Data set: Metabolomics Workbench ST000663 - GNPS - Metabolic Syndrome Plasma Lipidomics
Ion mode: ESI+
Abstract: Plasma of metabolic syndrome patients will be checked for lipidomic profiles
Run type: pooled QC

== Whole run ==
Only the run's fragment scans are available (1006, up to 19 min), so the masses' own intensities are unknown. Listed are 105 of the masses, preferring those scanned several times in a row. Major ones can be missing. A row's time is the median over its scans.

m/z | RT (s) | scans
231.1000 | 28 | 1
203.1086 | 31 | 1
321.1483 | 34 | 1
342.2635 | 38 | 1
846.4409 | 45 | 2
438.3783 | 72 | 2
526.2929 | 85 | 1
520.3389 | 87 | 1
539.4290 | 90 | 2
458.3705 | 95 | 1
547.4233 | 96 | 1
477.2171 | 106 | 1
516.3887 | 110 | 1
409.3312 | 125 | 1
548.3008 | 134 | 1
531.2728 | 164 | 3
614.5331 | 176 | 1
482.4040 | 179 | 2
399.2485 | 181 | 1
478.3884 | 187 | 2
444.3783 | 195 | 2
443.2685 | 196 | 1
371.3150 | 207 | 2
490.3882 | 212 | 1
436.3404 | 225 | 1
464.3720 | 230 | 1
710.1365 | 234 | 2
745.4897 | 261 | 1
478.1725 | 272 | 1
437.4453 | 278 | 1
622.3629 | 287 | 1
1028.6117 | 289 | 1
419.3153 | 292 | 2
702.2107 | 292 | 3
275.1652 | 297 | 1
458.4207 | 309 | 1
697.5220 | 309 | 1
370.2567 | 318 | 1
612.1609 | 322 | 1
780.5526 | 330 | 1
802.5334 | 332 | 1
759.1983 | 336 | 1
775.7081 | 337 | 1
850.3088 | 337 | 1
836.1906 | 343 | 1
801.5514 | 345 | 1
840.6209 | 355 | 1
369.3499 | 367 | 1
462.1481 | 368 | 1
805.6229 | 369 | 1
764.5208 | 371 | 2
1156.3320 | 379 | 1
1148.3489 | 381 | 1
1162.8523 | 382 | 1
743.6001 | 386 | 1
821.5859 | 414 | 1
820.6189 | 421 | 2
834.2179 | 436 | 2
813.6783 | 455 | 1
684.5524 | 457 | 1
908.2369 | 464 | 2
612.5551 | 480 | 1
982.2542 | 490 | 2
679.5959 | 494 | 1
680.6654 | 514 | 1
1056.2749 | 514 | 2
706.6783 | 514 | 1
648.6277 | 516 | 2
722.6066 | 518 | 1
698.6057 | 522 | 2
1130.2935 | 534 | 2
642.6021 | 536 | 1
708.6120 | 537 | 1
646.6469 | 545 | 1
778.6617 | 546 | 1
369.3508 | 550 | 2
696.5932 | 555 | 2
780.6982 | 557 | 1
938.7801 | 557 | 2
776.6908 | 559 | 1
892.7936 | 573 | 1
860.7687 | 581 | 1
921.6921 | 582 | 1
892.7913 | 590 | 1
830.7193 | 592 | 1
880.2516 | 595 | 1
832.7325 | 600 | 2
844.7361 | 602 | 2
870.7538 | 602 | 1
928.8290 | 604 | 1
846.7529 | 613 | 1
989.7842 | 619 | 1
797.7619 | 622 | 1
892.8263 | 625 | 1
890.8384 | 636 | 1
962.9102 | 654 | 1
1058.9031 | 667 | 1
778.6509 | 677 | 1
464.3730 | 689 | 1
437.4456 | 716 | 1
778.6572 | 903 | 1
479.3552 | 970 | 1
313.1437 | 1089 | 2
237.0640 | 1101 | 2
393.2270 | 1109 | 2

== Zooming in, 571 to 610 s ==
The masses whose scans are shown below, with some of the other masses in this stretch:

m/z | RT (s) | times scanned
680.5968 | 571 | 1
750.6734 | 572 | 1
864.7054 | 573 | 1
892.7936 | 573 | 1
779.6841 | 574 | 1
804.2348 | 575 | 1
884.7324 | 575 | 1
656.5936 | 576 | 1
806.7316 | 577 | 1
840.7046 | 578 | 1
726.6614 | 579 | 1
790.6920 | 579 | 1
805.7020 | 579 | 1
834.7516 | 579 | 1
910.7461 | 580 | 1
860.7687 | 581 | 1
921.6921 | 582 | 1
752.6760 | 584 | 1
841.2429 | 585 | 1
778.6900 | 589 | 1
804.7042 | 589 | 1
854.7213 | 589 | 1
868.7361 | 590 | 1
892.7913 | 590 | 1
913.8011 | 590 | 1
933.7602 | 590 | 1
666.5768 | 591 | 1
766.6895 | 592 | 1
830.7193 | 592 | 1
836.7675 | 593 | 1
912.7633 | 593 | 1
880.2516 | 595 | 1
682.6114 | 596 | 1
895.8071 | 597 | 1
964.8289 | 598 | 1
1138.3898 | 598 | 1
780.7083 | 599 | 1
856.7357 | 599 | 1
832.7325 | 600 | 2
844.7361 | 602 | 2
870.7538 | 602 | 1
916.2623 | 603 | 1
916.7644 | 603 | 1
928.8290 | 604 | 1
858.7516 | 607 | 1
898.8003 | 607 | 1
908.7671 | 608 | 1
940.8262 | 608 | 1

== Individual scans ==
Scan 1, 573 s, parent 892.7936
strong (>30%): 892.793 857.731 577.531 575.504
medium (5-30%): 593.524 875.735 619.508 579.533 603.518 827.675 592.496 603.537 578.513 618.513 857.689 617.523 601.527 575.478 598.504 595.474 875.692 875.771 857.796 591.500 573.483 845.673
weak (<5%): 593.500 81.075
Precursor loses NH3 to 875.771. The ion is C55H106NO7+. This scan alone may not settle the call.

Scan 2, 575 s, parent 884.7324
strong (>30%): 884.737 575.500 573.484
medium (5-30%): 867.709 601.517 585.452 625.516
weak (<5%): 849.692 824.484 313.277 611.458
Precursor loses NH3 to 867.709. Best ion formula, uncertain: C55H98NO7+.

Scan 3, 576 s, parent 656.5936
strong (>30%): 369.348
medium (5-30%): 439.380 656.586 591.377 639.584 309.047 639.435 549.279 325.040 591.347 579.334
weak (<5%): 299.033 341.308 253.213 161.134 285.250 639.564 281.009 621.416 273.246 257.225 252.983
Best ion formula, uncertain: C43H78NO3+. This scan alone may not settle the call.

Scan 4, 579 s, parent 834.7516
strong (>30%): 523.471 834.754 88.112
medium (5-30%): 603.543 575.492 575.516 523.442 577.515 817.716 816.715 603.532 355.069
Best ion formula, uncertain: C52H100NO6+. Confidence 0.81. Class: Glycerolipids.

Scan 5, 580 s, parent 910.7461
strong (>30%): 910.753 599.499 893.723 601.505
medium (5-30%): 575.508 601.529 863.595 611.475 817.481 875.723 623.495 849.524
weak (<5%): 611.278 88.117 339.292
Precursor loses NH3 to 893.723. Best ion formula, uncertain: C57H100NO7+. Confidence 0.77.

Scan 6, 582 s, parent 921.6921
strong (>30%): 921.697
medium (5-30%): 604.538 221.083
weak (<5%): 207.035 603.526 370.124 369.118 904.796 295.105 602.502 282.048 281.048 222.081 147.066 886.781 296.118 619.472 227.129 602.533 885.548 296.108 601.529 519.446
The ion is C59H94NaO6+. Another ion of the same compound would help confirm this.

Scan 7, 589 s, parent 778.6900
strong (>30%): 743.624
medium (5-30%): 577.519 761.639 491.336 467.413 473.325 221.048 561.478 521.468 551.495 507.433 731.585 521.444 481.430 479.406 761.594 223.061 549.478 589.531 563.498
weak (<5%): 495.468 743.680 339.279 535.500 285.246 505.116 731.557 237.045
Best ion formula, uncertain: C48H92NO6+.

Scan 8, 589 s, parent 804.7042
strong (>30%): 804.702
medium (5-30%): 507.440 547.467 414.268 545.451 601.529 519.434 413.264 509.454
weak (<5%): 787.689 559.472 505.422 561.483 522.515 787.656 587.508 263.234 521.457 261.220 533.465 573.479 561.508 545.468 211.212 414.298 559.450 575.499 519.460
The ion is C50H94NO6+. This scan alone may not settle the call.

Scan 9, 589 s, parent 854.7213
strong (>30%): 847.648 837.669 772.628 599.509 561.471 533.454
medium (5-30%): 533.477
Best ion formula, uncertain: C54H96NO6+.

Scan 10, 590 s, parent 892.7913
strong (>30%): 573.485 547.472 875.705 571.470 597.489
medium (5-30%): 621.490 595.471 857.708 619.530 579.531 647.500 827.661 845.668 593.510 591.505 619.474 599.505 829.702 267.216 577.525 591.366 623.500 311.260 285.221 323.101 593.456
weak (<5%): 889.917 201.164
Best ion formula, uncertain: C55H106NO7+.

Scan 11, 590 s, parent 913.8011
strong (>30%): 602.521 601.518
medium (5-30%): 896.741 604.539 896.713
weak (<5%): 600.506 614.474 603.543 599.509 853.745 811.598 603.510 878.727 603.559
The ion is C58H106NO6+. What was isolated is the M+1 isotope of that ion.

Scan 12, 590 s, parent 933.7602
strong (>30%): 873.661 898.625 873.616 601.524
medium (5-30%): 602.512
Best ion formula, uncertain: C59H101N2O6+. Another ion of the same compound would help confirm this.

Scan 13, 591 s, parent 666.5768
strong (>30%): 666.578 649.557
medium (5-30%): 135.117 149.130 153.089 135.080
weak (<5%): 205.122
Ion C44H76NO3+, likely [M+NH4]+ of C44H72O3; structure open. This scan alone may not settle the call. Confidence 0.73.
Possible structures for C44H72O3 [M+NH4]+ (probability): CCCCCCCCCCCCCCCC(=O)Oc1cc2c(c(C)c1C)OC(C)(CCC=C(C)CCC=C(C)CCC=C(C)C)CC2 (in silico), p=0.07 | CCCCCCCCCCCCCCC(=O)Oc1c(C)c(C)c2c(c1C)CCC(C)(CCC=C(C)CCC=C(C)CCC=C(C)C)O2 (in silico), p=0.03 | other, p=0.90

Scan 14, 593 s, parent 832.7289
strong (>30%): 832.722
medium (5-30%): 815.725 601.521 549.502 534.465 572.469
The ion is C52H96NO6+. Confidence 0.94. Class: Glycerolipids. What was isolated is the M+2 isotope of that ion.

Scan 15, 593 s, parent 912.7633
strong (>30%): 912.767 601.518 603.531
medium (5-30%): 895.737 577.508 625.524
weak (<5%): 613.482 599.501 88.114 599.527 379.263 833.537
Precursor loses NH3 to 895.737. Best ion formula, uncertain: C57H102NO7+.

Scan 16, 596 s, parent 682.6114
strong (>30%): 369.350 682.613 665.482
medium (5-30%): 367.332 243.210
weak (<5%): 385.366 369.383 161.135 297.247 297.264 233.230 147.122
Probably CE 18:2;O, C45H76O3, as [M+NH4]+. This scan alone may not settle the call. Confidence 0.83.

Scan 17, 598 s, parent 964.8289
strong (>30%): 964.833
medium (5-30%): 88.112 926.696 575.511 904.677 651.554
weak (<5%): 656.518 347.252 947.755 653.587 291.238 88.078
Best ion formula, uncertain: C62H110NO6+. Confidence 0.73.

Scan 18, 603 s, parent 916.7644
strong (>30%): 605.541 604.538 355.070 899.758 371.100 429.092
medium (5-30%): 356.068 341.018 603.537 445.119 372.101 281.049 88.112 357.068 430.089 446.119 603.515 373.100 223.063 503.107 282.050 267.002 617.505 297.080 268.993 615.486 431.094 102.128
Fragments with one fitting formula: 102.128 C6H16N+, 88.112 C5H14N+.

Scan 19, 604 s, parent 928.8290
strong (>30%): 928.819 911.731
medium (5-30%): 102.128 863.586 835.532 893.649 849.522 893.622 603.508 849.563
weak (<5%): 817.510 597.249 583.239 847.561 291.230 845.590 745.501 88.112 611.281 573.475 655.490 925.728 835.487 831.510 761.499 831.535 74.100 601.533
Best ion formula, uncertain: C59H110NO6+.

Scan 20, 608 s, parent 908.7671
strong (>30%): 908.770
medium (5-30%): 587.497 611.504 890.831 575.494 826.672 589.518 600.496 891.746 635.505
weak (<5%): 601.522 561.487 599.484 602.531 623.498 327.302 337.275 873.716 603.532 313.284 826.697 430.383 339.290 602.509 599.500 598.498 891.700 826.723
The ion is C58H102NO6+. Confidence 0.99. Class: Glycerolipids.

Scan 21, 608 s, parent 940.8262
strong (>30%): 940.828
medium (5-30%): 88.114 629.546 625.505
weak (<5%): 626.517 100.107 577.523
Best ion formula, uncertain: C60H110NO6+.

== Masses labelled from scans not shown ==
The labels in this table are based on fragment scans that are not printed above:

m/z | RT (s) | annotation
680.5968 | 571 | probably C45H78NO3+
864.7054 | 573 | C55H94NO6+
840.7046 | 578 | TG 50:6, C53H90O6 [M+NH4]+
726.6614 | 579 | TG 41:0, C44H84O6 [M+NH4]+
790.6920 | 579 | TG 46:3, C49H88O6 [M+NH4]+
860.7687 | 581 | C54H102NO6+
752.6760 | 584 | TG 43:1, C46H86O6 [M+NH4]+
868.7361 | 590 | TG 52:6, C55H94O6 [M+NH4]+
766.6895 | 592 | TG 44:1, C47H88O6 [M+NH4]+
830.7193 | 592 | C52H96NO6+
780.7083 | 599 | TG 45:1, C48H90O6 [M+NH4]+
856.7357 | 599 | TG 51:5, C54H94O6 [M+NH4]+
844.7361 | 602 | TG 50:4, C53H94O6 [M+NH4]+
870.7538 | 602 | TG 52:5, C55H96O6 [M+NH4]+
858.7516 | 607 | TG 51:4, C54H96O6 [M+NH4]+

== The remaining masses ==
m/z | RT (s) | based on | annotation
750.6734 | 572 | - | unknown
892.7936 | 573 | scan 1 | probably C55H106NO7+
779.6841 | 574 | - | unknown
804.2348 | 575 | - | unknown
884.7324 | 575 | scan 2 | tentatively C55H98NO7+
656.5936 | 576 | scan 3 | tentatively C43H78NO3+
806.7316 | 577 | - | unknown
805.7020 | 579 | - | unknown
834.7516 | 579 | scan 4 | tentatively C52H100NO6+
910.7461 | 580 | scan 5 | tentatively C57H100NO7+
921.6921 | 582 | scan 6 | probably C59H94NaO6+
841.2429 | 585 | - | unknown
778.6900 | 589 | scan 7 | tentatively C48H92NO6+
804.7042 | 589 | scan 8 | probably C50H94NO6+
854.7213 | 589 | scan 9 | tentatively C54H96NO6+
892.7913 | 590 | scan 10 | tentatively C55H106NO7+
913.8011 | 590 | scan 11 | perhaps an isotope peak of C58H106NO6+
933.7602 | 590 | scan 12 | tentatively C59H101N2O6+
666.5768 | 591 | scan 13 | probably C44H72O3 [M+NH4]+
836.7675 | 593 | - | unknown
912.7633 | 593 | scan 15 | tentatively C57H102NO7+
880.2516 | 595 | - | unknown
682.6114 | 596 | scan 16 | likely CE 18:2;O, C45H76O3 [M+NH4]+
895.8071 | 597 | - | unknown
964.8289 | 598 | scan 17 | tentatively C62H110NO6+
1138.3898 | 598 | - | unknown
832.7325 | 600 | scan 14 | perhaps an isotope peak of C52H96NO6+
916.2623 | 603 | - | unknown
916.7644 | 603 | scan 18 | unknown
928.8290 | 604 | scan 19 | tentatively C59H110NO6+
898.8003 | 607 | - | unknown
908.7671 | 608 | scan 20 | C58H102NO6+
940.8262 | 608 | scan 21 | tentatively C60H110NO6+